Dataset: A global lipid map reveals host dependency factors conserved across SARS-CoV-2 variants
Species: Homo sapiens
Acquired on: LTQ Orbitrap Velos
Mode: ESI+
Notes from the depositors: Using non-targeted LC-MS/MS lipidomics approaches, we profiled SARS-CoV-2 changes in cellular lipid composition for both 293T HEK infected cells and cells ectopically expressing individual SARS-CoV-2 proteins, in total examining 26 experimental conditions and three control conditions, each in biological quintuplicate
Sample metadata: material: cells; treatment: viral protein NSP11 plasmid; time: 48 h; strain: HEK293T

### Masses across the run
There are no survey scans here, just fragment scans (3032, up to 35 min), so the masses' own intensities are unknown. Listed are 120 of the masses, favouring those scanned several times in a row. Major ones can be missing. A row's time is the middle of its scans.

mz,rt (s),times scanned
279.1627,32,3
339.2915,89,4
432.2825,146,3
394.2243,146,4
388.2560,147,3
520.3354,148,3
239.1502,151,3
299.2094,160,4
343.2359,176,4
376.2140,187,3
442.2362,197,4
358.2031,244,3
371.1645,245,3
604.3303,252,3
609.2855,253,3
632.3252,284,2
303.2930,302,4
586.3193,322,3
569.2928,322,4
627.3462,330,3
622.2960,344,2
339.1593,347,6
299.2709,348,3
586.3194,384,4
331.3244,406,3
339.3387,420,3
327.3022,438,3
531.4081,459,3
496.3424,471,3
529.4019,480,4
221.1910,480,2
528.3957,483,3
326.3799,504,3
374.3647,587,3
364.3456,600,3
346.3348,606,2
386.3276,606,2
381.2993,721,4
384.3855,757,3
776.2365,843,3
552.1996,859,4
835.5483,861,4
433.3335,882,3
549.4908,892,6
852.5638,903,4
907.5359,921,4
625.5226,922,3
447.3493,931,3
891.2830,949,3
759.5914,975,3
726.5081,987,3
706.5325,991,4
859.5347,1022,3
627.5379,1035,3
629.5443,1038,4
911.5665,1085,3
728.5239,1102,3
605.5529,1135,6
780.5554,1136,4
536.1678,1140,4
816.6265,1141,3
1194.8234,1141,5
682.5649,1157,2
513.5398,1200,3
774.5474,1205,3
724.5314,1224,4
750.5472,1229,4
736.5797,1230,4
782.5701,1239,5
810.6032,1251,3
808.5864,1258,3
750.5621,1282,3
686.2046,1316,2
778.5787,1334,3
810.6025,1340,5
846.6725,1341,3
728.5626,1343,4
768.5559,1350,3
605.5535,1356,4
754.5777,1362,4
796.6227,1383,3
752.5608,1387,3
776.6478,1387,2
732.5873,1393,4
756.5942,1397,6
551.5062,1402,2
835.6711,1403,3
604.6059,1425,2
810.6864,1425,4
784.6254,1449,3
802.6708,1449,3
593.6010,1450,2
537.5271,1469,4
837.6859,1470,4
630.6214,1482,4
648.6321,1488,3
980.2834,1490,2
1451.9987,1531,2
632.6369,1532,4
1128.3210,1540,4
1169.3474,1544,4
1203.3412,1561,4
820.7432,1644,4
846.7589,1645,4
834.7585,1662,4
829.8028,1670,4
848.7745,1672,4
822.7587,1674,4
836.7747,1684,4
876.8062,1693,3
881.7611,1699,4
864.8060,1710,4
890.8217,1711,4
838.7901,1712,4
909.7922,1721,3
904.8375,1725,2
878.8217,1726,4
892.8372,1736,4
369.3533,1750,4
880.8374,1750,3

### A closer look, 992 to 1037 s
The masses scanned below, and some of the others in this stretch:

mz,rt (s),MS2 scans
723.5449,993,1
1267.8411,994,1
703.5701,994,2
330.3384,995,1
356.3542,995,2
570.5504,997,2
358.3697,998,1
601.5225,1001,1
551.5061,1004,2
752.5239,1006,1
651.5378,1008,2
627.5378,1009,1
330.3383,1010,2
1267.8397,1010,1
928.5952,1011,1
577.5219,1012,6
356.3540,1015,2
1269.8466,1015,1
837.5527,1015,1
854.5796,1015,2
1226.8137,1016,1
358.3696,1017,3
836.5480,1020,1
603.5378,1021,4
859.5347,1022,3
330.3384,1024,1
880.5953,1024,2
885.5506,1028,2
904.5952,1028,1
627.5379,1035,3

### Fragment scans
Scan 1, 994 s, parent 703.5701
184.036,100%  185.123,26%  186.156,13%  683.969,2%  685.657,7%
Ion formula probably C47H75O4+. This scan alone may not settle the call. Some main peaks are unassigned, so the spectrum may be mixed.

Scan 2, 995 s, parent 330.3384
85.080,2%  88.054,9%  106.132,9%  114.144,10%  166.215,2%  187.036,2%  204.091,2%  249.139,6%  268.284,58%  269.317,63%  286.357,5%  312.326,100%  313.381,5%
Ion formula C20H44NO2+; adduct and structure open. This scan alone may not settle the call. Some main peaks are unassigned, so the spectrum may be mixed.

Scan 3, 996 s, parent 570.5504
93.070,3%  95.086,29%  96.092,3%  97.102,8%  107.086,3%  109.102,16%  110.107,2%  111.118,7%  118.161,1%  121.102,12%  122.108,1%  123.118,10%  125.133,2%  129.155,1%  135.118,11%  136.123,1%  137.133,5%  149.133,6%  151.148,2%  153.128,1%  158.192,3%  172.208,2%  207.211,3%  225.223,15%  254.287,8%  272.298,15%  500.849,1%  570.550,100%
Ion formula probably C35H72NO4+. This scan alone may not settle the call.
Assigned peaks: 93.070: C7H9+; 95.086: C7H11+; 97.102: C7H13+; 107.086: C8H11+; 109.102: C8H13+; 111.118: C8H15+; 121.102: C9H13+; 123.118: C9H15+; 125.133: C9H17+; 135.118: C10H15+; 137.133: C10H17+; 149.133: C11H17+; 151.148: C11H19+; 153.128: C10H17O+; 207.211: C15H27+; 225.223: C15H29O+; 570.550: C35H72NO4+ (precursor)

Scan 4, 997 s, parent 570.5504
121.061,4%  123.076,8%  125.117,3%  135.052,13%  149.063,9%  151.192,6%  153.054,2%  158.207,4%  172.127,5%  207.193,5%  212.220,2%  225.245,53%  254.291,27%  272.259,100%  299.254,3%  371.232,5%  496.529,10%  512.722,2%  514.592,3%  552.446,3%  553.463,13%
Ion formula probably C35H72NO4+. This scan alone may not settle the call.

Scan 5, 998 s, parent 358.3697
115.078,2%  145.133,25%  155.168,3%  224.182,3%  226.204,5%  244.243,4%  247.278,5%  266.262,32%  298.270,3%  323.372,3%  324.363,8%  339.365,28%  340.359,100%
Ion C22H48NO2+, likely [M+H]+ of C22H47NO2; structure open.
Assigned peaks: 340.359: C22H46NO+ loss of H2O

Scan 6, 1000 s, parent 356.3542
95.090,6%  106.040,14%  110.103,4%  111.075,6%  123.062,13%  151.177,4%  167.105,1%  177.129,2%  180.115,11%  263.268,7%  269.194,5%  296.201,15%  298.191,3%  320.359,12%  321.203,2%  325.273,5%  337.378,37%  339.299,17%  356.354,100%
Ion formula C22H46NO2+; adduct and structure open. This scan alone may not settle the call.

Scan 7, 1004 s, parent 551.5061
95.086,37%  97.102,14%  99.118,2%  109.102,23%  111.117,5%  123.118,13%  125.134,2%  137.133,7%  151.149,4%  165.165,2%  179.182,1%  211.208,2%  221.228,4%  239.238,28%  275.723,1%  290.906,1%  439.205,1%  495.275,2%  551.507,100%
Ion formula C35H67O4+; adduct and structure open. Class: Glycerolipids.
Assigned peaks: 95.086: C7H11+; 97.102: C7H13+; 99.118: C7H15+; 109.102: C8H13+; 111.117: C8H15+; 123.118: C9H15+; 125.134: C9H17+; 137.133: C10H17+; 151.149: C11H19+; 165.165: C12H21+; 211.208: C14H27O+; 221.228: C16H29+; 239.238: C16H31O+; 551.507: C35H67O4+ (precursor)

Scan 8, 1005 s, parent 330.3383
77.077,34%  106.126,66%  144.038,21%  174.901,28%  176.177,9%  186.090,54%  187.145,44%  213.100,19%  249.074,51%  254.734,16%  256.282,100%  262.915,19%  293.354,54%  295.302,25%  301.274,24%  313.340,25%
Ion formula probably C20H44NO2+. This scan alone may not settle the call. Some main peaks are unassigned, so the spectrum may be mixed.

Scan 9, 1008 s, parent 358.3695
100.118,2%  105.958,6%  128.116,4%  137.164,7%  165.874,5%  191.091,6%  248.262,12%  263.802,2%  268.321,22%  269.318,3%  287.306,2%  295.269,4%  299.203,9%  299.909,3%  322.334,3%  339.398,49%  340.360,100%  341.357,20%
Ion formula probably C22H48NO2+.

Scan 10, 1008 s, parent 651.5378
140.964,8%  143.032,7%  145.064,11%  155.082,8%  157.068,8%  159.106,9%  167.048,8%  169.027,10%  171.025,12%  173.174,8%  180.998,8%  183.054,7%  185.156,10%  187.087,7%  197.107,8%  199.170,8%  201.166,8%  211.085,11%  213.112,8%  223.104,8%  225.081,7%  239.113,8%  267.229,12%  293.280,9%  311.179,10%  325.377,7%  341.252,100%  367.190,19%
Ion formula C43H71O4+; adduct and structure open. This scan alone may not settle the call. Some main peaks are unassigned, so the spectrum may be mixed.

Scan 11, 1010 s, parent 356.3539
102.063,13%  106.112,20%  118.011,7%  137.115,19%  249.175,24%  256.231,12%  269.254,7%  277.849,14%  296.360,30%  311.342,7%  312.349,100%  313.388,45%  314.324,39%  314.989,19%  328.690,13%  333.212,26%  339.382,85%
Ion formula C22H46NO2+; adduct and structure open. This scan alone may not settle the call. Some main peaks are unassigned, so the spectrum may be mixed.

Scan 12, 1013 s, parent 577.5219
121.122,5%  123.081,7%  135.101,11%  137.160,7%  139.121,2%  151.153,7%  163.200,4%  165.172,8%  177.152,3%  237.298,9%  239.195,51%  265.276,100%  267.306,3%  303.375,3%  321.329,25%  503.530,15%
Ion formula probably C37H69O4+. This scan alone may not settle the call. Some main peaks are unassigned, so the spectrum may be mixed.

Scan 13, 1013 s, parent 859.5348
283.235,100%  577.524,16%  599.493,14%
Ion formula probably C43H81NaO13P+. This scan alone may not settle the call. Some main peaks are unassigned, so the spectrum may be mixed.

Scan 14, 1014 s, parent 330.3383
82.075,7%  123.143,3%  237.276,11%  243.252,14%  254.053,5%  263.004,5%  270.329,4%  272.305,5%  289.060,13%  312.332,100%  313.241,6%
Ion formula C20H44NO2+; adduct and structure open. This scan alone may not settle the call.

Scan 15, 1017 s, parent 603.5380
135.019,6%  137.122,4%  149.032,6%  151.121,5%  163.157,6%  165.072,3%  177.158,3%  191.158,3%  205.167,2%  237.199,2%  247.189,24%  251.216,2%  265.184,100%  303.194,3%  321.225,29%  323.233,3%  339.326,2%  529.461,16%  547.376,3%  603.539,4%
Ion formula C39H71O4+; adduct and structure open. This scan alone may not settle the call. Some main peaks are unassigned, so the spectrum may be mixed.

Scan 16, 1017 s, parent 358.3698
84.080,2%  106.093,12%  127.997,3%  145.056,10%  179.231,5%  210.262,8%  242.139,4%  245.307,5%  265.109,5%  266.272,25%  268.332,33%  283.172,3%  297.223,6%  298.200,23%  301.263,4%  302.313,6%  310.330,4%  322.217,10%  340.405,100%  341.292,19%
Ion formula probably C22H48NO2+. Some main peaks are unassigned, so the spectrum may be mixed.

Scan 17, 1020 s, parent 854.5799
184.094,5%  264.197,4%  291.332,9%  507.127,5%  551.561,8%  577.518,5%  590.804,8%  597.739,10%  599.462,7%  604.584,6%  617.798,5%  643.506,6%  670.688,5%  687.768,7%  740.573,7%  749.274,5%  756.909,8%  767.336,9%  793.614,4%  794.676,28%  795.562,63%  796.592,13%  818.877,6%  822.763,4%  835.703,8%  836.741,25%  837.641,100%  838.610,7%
Ion formula probably C43H85NO13P+.

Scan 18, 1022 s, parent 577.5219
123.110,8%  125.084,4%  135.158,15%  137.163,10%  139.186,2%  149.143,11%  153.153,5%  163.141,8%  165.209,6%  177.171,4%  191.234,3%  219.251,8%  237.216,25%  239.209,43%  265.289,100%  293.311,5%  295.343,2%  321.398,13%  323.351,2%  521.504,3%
Ion formula probably C37H69O4+. Some main peaks are unassigned, so the spectrum may be mixed.

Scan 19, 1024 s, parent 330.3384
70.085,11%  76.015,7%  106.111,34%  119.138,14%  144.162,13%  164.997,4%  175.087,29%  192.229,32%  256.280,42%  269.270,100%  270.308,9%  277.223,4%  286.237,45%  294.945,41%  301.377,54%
Ion formula C20H44NO2+; adduct and structure open. This scan alone may not settle the call. Some main peaks are unassigned, so the spectrum may be mixed.

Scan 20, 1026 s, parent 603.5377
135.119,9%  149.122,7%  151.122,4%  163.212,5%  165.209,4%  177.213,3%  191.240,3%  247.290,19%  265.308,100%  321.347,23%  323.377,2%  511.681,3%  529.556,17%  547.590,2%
Ion formula C39H71O4+; adduct and structure open. This scan alone may not settle the call. Some main peaks are unassigned, so the spectrum may be mixed.

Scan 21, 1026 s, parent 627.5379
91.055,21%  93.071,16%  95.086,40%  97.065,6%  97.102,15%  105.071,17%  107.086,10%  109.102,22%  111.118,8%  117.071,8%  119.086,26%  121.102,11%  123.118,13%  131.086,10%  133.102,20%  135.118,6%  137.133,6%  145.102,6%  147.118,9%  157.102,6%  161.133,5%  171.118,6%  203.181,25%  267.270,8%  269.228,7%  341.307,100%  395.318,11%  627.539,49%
Ion formula probably C41H71O4+.
Assigned peaks: 91.055: C7H7+; 93.071: C7H9+; 95.086: C7H11+; 97.065: C6H9O+; 97.102: C7H13+; 105.071: C8H9+; 107.086: C8H11+; 109.102: C8H13+; 111.118: C8H15+; 117.071: C9H9+; 119.086: C9H11+; 121.102: C9H13+; 123.118: C9H15+; 131.086: C10H11+; 133.102: C10H13+; 135.118: C10H15+; 137.133: C10H17+; 145.102: C11H13+; 147.118: C11H15+; 157.102: C12H13+; 161.133: C12H17+; 171.118: C13H15+; 203.181: C15H23+; 267.270: C18H35O+; 269.228: C20H29+; 341.307: C21H41O3+; 395.318: C24H43O4+; 627.539: C41H71O4+ (precursor)

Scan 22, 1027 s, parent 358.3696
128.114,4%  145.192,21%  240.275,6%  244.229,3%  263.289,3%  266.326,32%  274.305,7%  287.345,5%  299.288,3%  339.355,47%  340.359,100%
Ion C22H48NO2+, likely [M+H]+ of C22H47NO2; structure open. Some main peaks are unassigned, so the spectrum may be mixed.

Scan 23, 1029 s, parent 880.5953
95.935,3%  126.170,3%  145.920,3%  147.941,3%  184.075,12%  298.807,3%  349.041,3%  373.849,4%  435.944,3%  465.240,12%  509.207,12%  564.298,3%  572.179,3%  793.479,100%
Ion formula probably C45H87NO13P+. This scan alone may not settle the call.

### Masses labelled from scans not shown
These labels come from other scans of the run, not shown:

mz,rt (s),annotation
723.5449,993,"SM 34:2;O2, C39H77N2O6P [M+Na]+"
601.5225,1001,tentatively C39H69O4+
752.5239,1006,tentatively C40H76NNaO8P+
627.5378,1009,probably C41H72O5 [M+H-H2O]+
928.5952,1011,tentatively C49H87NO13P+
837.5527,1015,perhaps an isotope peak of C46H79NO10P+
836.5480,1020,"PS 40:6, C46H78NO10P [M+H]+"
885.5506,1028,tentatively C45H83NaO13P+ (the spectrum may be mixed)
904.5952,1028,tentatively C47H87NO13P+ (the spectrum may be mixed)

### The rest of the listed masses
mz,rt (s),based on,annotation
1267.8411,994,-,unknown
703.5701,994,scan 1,tentatively C47H75O4+ (the spectrum may be mixed)
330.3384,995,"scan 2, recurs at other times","probably C20H44NO2+ (the spectrum may be mixed) (perhaps background, or a peak's tail)"
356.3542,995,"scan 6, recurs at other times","probably C22H46NO2+ (perhaps background, or a peak's tail)"
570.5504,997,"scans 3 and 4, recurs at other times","tentatively C35H72NO4+ (perhaps background, or a peak's tail)"
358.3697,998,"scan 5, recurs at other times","probably C22H47NO2 [M+H]+ (perhaps background, or a peak's tail)"
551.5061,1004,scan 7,C35H67O4+
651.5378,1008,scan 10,probably C43H71O4+ (the spectrum may be mixed)
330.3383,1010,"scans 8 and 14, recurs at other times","tentatively C20H44NO2+ (the spectrum may be mixed) (perhaps background, or a peak's tail)"
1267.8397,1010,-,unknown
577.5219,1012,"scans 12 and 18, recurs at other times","tentatively C37H69O4+ (the spectrum may be mixed) (perhaps background, or a peak's tail)"
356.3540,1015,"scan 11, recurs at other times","probably C22H46NO2+ (the spectrum may be mixed) (perhaps background, or a peak's tail)"
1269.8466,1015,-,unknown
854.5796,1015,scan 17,tentatively C43H85NO13P+
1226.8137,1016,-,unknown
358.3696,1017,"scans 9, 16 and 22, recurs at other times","probably C22H47NO2 [M+H]+ (the spectrum may be mixed) (perhaps background, or a peak's tail)"
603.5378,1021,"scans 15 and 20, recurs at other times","probably C39H71O4+ (the spectrum may be mixed) (perhaps background, or a peak's tail)"
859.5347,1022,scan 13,tentatively C43H81NaO13P+ (the spectrum may be mixed)
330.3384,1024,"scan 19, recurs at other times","probably C20H44NO2+ (the spectrum may be mixed) (perhaps background, or a peak's tail)"
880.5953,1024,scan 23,tentatively C45H87NO13P+
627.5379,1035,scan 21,tentatively C41H71O4+